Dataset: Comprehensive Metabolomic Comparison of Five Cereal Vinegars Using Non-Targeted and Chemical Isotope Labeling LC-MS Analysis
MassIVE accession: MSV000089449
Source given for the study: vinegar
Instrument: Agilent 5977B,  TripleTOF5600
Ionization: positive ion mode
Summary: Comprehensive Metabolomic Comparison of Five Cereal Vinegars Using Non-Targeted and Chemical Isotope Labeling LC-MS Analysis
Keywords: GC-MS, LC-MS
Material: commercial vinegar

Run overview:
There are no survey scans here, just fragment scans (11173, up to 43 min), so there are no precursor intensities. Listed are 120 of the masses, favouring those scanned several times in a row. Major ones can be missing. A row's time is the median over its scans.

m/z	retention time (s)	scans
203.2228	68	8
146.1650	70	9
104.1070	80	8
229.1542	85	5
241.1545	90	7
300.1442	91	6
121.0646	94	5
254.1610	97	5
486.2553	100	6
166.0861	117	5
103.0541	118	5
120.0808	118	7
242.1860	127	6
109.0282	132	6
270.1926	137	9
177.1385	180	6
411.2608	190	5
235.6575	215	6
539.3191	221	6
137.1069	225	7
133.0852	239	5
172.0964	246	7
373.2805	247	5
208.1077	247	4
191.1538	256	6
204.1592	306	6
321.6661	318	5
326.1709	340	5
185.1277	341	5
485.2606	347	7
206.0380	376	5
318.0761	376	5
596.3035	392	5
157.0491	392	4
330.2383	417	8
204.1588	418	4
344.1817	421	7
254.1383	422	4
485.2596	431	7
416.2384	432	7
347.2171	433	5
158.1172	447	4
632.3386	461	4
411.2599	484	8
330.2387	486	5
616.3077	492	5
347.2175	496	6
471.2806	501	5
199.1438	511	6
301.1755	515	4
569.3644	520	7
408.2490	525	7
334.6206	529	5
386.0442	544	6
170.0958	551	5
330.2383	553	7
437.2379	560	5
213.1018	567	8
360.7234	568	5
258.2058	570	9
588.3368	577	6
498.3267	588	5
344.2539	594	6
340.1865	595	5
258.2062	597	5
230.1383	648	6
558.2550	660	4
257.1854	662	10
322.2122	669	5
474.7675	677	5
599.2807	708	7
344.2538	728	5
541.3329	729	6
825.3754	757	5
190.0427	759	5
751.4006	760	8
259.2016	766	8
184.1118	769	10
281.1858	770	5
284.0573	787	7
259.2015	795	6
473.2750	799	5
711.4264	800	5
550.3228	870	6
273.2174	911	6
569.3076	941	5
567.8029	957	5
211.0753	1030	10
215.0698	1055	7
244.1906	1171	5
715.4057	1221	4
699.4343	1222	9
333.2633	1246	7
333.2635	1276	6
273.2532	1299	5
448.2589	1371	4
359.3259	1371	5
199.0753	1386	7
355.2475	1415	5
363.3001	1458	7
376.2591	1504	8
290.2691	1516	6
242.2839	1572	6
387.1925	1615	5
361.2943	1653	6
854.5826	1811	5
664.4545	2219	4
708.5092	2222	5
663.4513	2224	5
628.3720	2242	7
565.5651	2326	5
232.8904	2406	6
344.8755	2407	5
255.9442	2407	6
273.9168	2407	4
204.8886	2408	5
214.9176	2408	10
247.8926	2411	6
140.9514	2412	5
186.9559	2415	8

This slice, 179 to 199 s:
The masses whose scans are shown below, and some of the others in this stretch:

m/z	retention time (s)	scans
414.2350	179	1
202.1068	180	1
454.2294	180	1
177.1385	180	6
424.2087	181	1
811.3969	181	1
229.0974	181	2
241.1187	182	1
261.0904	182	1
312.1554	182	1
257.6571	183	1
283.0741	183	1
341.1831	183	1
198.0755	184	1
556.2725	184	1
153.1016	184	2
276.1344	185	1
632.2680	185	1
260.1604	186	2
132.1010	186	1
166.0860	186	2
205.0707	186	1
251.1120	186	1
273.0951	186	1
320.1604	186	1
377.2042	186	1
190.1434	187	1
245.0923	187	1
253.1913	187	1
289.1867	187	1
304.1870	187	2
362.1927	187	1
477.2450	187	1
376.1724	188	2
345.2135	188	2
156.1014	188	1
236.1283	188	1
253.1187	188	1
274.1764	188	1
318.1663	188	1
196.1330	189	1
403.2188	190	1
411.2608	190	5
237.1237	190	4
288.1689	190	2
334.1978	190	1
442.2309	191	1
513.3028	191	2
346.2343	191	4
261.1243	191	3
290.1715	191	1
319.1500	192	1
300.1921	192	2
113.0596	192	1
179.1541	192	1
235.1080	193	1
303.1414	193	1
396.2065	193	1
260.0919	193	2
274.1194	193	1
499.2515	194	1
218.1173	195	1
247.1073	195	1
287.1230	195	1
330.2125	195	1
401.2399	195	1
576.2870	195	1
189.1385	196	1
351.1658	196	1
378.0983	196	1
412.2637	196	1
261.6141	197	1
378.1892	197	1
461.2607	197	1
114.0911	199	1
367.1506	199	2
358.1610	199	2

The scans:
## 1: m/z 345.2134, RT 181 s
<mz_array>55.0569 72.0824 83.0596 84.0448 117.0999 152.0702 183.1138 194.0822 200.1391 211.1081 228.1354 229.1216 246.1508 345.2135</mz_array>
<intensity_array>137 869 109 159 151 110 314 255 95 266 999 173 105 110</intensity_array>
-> C15H29N4O5+; most likely C15H28N4O5 as [M+H]+. No structure assigned.
Chance of each structure for C15H28N4O5 [M+H]+: Val-Gln-Val, CC(C)C(N)C(=O)NC(CCC(N)=O)C(=O)NC(C(=O)O)C(C)C, p=0.46 | none of these, p=0.54
Peak formulas, by exact mass: 83.0596 C4H7N2+ | 84.0448 C4H6NO+ | 152.0702 C8H10NO2+ | 183.1138 C9H15N2O2+ | 200.1391 C9H18N3O2+ | 211.1081 C10H15N2O3+ | 228.1354 C10H18N3O3+ | 229.1216 C13H15N3O+• | 345.2135 precursor

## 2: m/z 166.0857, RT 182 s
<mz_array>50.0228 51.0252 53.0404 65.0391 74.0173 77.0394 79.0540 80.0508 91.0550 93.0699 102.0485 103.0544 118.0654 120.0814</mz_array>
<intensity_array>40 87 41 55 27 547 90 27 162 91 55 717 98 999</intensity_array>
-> Ion formula C9H12NO2+; adduct and structure open.
Peak formulas, by exact mass: 65.0391 C5H5+ | 77.0394 C6H5+ | 79.0540 C6H7+ | 91.0550 C7H7+ | 93.0699 C7H9+ | 103.0544 C8H7+ | 118.0654 C8H8N+ | 120.0814 C8H10N+

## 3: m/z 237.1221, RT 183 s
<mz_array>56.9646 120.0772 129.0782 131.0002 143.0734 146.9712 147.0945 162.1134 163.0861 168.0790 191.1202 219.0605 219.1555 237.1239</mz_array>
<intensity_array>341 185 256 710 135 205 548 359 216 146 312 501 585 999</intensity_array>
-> Ion formula C12H17N2O3+; adduct and structure open. A better scan would help confirm this.

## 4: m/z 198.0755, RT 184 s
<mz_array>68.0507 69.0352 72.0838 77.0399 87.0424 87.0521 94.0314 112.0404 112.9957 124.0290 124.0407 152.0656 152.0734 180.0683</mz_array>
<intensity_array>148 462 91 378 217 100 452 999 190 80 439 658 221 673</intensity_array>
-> Ion formula probably C9H12NO4+. The call may need more than this one scan.

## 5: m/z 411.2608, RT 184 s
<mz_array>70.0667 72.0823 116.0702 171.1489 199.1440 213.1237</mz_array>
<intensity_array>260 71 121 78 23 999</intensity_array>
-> Likely CC(C)C(N)C(=O)NC(C(=O)N1CCCC1C(=O)N1CCCC1C(=O)O)C(C)C or a close isomer (C20H34N4O5, [M+H]+).
Peak formulas, by exact mass: 116.0702 C5H10NO2+ | 171.1489 C9H19N2O+ | 213.1237 C10H17N2O3+

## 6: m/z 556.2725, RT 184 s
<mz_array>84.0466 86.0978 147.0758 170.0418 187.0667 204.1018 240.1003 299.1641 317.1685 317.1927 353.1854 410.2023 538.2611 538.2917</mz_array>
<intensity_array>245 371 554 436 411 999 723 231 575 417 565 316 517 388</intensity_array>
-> Losses from the precursor: H2O to 538.2611. Low-mass fragments fit 147.0758 C5H11N2O3+. Formula: undetermined. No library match.

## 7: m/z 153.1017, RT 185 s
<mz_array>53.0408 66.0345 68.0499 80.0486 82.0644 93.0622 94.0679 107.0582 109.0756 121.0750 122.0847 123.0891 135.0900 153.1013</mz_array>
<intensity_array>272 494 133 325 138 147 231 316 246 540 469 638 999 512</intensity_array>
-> C8H13N2O+; most likely C8H12N2O as [M+H]+. No structure assigned.

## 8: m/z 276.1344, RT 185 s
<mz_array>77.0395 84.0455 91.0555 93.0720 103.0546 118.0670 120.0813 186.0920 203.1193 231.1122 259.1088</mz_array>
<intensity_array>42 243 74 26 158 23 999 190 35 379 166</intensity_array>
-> Ion formula C14H18N3O3+; adduct and structure open.
Peak formulas, by exact mass: 77.0395 C6H5+ | 84.0455 C4H6NO+ | 91.0555 C7H7+ | 103.0546 C8H7+ | 120.0813 C8H10N+ | 186.0920 C12H12NO+ | 231.1122 C13H15N2O2+ | 259.1088 C14H15N2O3+

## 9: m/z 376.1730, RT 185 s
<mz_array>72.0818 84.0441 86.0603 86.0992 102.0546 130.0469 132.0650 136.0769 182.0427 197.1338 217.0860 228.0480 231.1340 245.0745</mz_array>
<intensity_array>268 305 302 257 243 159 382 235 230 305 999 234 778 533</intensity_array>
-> Low-mass fragments fit 136.0769 C8H10NO+, 132.0650 C5H10NO3+, 102.0546 C4H8NO2+, 86.0603 C4H8NO+, 84.0441 C4H6NO+, 72.0818 C4H10N+. Formula: undetermined. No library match.

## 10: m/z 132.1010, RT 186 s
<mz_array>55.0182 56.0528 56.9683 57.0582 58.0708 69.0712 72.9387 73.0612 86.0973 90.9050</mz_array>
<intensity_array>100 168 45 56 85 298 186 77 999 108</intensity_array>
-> C6H14NO2+; most likely C6H13NO2 as [M+H]+. No structure assigned. Likely class: Carboxylic acids and derivatives.
Chance of each structure for C6H13NO2 [M+H]+: Isoleucine, CCC(C)C(N)C(=O)O, p=0.16 | Leucine, CC(C)CC(N)C(=O)O, p=0.07 | none of these, p=0.77
Peak formulas, by exact mass: 55.0182 C3H3O+ | 86.0973 C5H12N+

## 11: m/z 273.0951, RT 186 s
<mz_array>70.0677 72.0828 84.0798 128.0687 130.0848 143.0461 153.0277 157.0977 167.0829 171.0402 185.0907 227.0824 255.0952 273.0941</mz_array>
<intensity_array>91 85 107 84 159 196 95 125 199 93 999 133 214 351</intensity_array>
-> Low-mass fragments fit 84.0798 C5H10N+. Formula: undetermined. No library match.

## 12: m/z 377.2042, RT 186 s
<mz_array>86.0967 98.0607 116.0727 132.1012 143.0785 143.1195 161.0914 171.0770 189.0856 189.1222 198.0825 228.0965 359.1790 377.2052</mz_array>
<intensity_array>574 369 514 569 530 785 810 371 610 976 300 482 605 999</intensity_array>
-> Low-mass fragments fit 161.0914 C6H13N2O3+, 98.0607 C5H8NO+, 86.0967 C5H12N+. Formula: undetermined. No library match.

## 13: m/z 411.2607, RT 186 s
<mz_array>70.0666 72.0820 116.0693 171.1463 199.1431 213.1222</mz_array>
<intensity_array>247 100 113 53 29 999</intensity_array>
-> Likely CC(C)C(N)C(=O)NC(C(=O)N1CCCC1C(=O)N1CCCC1C(=O)O)C(C)C or a close isomer (C20H34N4O5, [M+H]+). Likely class: Polypeptides.
Peak formulas, by exact mass: 72.0820 C4H10N+ | 213.1222 C10H17N2O3+

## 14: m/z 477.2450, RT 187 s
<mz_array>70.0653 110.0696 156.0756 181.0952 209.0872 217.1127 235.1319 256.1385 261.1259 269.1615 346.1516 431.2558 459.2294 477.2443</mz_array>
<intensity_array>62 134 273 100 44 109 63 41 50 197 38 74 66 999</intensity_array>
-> Ion formula probably C22H33N6O6+.
Chance of each structure for C22H32N6O6 [M+H]+: CCC(C)C(NC(=O)C1CCCN1C(=O)C1CCC(=O)N1)C(=O)NC(Cc1cnc[nH]1)C(=O)O (in silico), p=0.08 | CC(C)CC(NC(=O)C1CCCN1C(=O)C1CCC(=O)N1)C(=O)NC(Cc1cnc[nH]1)C(=O)O (in silico), p=0.05 | none of these, p=0.87
Peak formulas, by exact mass: 70.0653 C4H8N+ | 209.0872 C5H13N4O5+ | 269.1615 C12H21N4O3+ | 346.1516 C16H20N5O4+ | 477.2443 precursor

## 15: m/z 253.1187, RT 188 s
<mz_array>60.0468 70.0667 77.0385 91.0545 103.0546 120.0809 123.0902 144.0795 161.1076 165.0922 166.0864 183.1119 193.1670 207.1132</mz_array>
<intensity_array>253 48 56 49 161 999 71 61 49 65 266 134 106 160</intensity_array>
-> Likely Ser-phe, NC(CO)C(=O)NC(Cc1ccccc1)C(=O)O or a close isomer (C12H16N2O4, [M+H]+).
Peak formulas, by exact mass: 77.0385 C6H5+ | 91.0545 C7H7+ | 103.0546 C8H7+ | 120.0809 C8H10N+ | 161.1076 C10H13N2+ | 165.0922 C10H13O2+ | 166.0864 C9H12NO2+ | 183.1119 C9H15N2O2+ | 207.1132 C11H15N2O2+

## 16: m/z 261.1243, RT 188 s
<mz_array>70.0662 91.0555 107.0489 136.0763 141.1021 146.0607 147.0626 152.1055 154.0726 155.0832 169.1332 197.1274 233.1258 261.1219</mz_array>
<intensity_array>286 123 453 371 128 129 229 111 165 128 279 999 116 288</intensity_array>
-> Ion formula C14H17N2O3+; adduct and structure open.

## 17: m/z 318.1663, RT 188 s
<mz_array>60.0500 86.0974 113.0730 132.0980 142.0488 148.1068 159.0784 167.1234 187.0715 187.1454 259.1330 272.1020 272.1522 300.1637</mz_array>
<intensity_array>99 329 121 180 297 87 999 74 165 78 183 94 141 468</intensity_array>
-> Ion formula probably C13H24N3O6+. The call may need more than this one scan.
Peak formulas, by exact mass: 86.0974 C5H12N+ | 159.0784 C9H9N3+• | 187.0715 C7H11N2O4+ | 187.1454 C9H19N2O2+

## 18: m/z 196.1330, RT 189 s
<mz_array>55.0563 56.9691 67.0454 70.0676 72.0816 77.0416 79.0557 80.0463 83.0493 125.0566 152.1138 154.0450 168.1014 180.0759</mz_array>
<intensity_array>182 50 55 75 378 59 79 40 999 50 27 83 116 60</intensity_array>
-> Ion formula C11H18NO2+; adduct and structure open.
Peak formulas, by exact mass: 72.0816 C4H10N+ | 83.0493 C5H7O+ | 168.1014 C9H14NO2+

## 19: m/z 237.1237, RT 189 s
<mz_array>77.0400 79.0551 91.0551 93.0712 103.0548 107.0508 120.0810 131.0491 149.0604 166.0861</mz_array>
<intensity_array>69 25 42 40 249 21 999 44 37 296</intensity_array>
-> C12H17N2O3+; most likely C12H16N2O3 as [M+H]+. No structure assigned. Likely class: Carboxylic acids and derivatives.
Chance of each structure for C12H16N2O3 [M+H]+: 2-(ethylcarbamoylamino)-3-phenylpropanoic acid, CCNC(=O)NC(Cc1ccccc1)C(=O)O, p=0.14 | Ala-phe, CC(N)C(=O)NC(Cc1ccccc1)C(=O)O, p=0.11 | beta-Ala-Phe, NCCC(=O)NC(Cc1ccccc1)C(=O)O, p=0.05 | none of these, p=0.70
Peak formulas, by exact mass: 91.0551 C7H7+ | 103.0548 C8H7+ | 120.0810 C8H10N+ | 131.0491 C9H7O+ | 166.0861 C9H12NO2+

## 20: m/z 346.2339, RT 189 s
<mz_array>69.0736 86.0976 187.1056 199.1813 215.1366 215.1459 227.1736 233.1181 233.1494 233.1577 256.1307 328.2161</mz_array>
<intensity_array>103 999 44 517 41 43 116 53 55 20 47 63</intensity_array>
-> C16H32N3O5+; most likely C16H31N3O5 as [M+H]+. No structure assigned. A better scan would help confirm this.
Peak formulas, by exact mass: 86.0976 C5H12N+ | 199.1813 C11H23N2O+ | 233.1494 C10H21N2O4+

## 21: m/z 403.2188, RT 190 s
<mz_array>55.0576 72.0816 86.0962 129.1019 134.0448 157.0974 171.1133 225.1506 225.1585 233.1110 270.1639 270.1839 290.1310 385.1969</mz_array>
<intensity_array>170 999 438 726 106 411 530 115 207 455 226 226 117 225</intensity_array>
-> C17H31N4O7+; most likely C17H30N4O7 as [M+H]+. No structure assigned. Likely class: Polypeptides.
Chance of each structure for C17H30N4O7 [M+H]+: CCC(C)C(N)C(=O)NCC(=O)NC(C(=O)NC(CC(=O)O)C(=O)O)C(C)C (in silico), p=0.14 | none of these, p=0.86
Peak formulas, by exact mass: 72.0816 C4H10N+ | 86.0962 C5H12N+ | 129.1019 C6H13N2O+ | 134.0448 C4H8NO4+ | 157.0974 C7H13N2O2+ | 171.1133 C8H15N2O2+ | 225.1506 C16H19N+• | 225.1585 C12H21N2O2+

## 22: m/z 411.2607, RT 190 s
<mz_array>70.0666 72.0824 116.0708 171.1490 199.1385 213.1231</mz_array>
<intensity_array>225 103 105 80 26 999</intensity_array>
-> Likely CC(C)C(N)C(=O)NC(C(=O)N1CCCC1C(=O)N1CCCC1C(=O)O)C(C)C or a close isomer (C20H34N4O5, [M+H]+). Likely class: Polypeptides.
Peak formulas, by exact mass: 116.0708 C5H10NO2+ | 171.1490 C9H19N2O+ | 213.1231 C10H17N2O3+

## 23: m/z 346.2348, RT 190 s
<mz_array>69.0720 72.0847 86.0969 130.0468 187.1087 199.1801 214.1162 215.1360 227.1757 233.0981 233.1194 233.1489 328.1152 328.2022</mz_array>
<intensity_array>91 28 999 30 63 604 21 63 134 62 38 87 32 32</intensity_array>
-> C16H32N3O5+; most likely C16H31N3O5 as [M+H]+. No structure assigned.
Peak formulas, by exact mass: 86.0969 C5H12N+ | 187.1087 C8H15N2O3+ | 199.1801 C11H23N2O+ | 227.1757 C12H23N2O2+ | 233.1489 C10H21N2O4+

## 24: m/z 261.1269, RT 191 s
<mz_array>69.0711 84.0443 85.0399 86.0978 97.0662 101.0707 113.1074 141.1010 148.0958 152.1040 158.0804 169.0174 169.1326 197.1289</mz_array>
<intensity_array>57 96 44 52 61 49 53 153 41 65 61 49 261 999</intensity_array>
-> C11H21N2O3S+; most likely C11H20N2O3S as [M+H]+. No structure assigned.
Peak formulas, by exact mass: 69.0711 C5H9+ | 84.0443 C4H6NO+ | 85.0399 C3H5N2O+ | 101.0707 C4H9N2O+ | 113.1074 C6H13N2+ | 158.0804 C7H12NO3+ | 169.1326 C9H17N2O+ | 197.1289 C10H17N2O2+

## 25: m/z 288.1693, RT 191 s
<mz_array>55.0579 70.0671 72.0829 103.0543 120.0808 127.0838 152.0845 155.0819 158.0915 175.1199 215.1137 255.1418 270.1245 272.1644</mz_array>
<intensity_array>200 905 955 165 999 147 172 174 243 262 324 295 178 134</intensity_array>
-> Low-mass fragments fit 120.0808 C8H10N+, 103.0543 C8H7+. Formula: undetermined. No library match.

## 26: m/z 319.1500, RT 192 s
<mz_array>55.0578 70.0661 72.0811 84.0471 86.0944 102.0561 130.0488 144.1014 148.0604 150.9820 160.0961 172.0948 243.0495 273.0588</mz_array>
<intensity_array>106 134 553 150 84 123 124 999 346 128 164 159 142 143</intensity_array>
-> C13H23N2O7+; most likely C13H22N2O7 as [M+H]+. No structure assigned.
Chance of each structure for C13H22N2O7 [M+H]+: CC(O)C(=O)NC(C(=O)NC(CCC(=O)O)C(=O)O)C(C)C (in silico), p=0.12 | none of these, p=0.88
Peak formulas, by exact mass: 70.0661 C4H8N+ | 72.0811 C4H10N+ | 102.0561 C4H8NO2+ | 144.1014 C7H14NO2+ | 148.0604 C5H10NO4+ | 160.0961 C7H14NO3+

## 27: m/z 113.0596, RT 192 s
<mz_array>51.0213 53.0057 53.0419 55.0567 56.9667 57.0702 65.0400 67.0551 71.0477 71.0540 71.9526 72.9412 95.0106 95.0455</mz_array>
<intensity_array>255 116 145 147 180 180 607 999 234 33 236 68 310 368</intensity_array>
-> Ion formula probably C6H9O2+. Possibly formed in the source.

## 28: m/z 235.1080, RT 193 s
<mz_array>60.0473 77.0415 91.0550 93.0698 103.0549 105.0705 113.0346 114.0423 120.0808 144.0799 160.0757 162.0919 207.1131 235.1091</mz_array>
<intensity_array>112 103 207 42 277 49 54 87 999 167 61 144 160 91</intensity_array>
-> Elutes with scan 15, and the two masses fit one molecule, C12H16N2O4, as [M+H]+ there and [M+H-H2O]+ here. The ion is then C12H15N2O3+.
Chance of each structure for C12H14N2O3 [M+H]+: CYCLO(-PHE-SER), O=C1NC(Cc2ccccc2)C(=O)NC1CO, p=0.43 | 6-benzyl-3-hydroxy-3-methylpiperazine-2,5-dione, CC1(O)NC(=O)C(Cc2ccccc2)NC1=O, p=0.06 | NC(CO)C1=NC(Cc2ccccc2)C(=O)O1 (in silico), p=0.03 | none of these, p=0.48
Peak formulas, by exact mass: 91.0550 C7H7+ | 93.0698 C7H9+ | 103.0549 C8H7+ | 105.0705 C8H9+ | 113.0346 C4H5N2O2+ | 120.0808 C8H10N+ | 144.0799 C10H10N+ | 160.0757 C10H10NO+ | 162.0919 C10H12NO+ | 207.1131 C11H15N2O2+ | 235.1091 precursor

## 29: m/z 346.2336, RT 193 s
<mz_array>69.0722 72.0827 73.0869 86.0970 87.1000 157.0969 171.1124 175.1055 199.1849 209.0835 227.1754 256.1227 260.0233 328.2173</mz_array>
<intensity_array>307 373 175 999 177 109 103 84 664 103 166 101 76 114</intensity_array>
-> Ion formula probably C16H32N3O5+. The call may need more than this one scan.

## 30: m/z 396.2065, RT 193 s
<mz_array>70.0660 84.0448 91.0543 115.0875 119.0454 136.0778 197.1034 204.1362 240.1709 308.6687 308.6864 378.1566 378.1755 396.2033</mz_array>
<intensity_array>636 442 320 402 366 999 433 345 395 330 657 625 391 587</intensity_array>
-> Low-mass fragments fit 115.0875 C5H11N2O+, 91.0543 C7H7+, 84.0448 C4H6NO+, 70.0660 C4H8N+. Formula: undetermined. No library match.

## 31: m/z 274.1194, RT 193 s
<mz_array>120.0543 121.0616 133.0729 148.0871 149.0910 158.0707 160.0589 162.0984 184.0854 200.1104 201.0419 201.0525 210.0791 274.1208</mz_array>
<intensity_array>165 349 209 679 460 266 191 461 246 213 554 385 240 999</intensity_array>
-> Formula: undetermined. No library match.

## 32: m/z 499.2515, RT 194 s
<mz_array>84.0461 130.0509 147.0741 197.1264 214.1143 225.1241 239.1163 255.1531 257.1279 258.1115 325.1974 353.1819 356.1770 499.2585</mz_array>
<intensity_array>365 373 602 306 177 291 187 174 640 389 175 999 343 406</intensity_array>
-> Low-mass fragments fit 130.0509 C5H8NO3+. Formula: undetermined. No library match.

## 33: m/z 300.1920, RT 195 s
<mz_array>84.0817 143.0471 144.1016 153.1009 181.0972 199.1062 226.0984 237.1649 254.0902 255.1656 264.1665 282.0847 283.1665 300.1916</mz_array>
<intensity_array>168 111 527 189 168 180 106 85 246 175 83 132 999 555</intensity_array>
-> Ion formula C14H26N3O4+; adduct and structure open. This ion alone may not settle the call.
Peak formulas, by exact mass: 84.0817 C5H10N+ | 143.0471 C8H5N3+• | 144.1016 C7H14NO2+ | 181.0972 C9H13N2O2+ | 283.1665 C14H23N2O4+ | 300.1916 precursor

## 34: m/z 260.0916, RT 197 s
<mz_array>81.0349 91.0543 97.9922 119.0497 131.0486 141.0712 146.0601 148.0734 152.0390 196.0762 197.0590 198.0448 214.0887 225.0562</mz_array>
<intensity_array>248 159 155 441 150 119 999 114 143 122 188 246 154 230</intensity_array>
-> C14H14NO4+; most likely C14H13NO4 as [M+H]+. No structure assigned.
Peak formulas, by exact mass: 91.0543 C7H7+ | 119.0497 C8H7O+ | 131.0486 C9H7O+ | 141.0712 C11H9+ | 146.0601 C9H8NO+ | 196.0762 C13H10NO+ | 197.0590 C13H9O2+ | 225.0562 C14H9O3+

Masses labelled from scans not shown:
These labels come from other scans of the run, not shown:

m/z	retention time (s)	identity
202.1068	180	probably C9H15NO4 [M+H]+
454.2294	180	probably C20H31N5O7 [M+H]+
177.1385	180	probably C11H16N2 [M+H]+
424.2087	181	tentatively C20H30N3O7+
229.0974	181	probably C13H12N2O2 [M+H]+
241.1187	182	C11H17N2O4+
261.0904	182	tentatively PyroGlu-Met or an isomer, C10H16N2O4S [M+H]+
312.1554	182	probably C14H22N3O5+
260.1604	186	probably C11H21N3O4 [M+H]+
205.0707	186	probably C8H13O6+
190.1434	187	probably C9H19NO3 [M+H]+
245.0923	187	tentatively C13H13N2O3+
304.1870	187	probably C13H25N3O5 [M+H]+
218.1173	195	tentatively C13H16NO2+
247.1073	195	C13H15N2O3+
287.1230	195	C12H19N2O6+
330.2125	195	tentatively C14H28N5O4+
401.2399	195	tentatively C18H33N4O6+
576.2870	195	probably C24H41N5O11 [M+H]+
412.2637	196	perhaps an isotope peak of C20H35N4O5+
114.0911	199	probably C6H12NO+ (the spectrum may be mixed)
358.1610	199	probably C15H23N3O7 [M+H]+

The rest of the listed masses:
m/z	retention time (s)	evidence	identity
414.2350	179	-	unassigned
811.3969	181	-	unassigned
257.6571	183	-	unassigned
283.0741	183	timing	probably [M+Na]+ of the molecule that gives 261.0904 (tentatively PyroGlu-Met or an isomer)
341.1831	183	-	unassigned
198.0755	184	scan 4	tentatively C9H12NO4+
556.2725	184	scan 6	unassigned
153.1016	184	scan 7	probably C8H12N2O [M+H]+
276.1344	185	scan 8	C14H18N3O3+
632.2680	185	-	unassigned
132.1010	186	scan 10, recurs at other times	probably C6H13NO2 [M+H]+ (perhaps background, or a peak's tail)
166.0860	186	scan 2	C9H12NO2+
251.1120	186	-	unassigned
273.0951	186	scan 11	unassigned
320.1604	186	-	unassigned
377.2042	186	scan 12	unassigned
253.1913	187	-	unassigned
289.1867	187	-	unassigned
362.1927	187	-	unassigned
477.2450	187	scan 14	tentatively C22H33N6O6+
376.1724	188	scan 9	unassigned
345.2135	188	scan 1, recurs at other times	probably C15H28N4O5 [M+H]+ (perhaps background, or a peak's tail)
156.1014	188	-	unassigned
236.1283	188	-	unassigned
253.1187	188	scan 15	likely Ser-phe or an isomer, C12H16N2O4 [M+H]+
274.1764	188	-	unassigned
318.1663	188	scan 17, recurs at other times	tentatively C13H24N3O6+ (perhaps background, or a peak's tail)
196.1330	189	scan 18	C11H18NO2+
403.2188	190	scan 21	probably C17H30N4O7 [M+H]+
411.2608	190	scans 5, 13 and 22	likely CC(C)C(N)C(=O)NC(C(=O)N1CCCC1C(=O)N1CCCC1C(=O)O)C(C)C or an isomer, C20H34N4O5 [M+H]+
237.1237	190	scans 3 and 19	probably C12H16N2O3 [M+H]+
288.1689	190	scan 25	unassigned
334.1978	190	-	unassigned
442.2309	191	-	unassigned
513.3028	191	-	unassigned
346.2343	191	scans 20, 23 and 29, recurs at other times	probably C16H31N3O5 [M+H]+ (perhaps background, or a peak's tail)
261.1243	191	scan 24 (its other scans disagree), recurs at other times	probably C11H20N2O3S [M+H]+ (perhaps background, or a peak's tail)
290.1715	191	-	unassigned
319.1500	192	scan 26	probably C13H22N2O7 [M+H]+
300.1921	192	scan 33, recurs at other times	probably C14H26N3O4+ (perhaps background, or a peak's tail)
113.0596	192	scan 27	tentatively C6H9O2+
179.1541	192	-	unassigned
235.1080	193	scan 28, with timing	probably [M+H-H2O]+ of the molecule that gives 253.1187 (likely Ser-phe or an isomer)
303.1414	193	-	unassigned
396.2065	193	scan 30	unassigned
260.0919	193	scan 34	probably C14H13NO4 [M+H]+
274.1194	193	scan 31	unassigned
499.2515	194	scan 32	unassigned
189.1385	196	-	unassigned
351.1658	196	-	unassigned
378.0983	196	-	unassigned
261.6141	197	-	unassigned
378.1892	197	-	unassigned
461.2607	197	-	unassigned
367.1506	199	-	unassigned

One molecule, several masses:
- At 182 s, 2 masses probably come from one molecule, tentatively PyroGlu-Met or an isomer (C10H16N2O4S): 261.0904 [M+H]+ and 283.0741 [M+Na]+.
- At 188 s, 2 masses probably come from one molecule, likely Ser-phe or an isomer (C12H16N2O4): 253.1187 [M+H]+ and 235.1080 [M+H-H2O]+.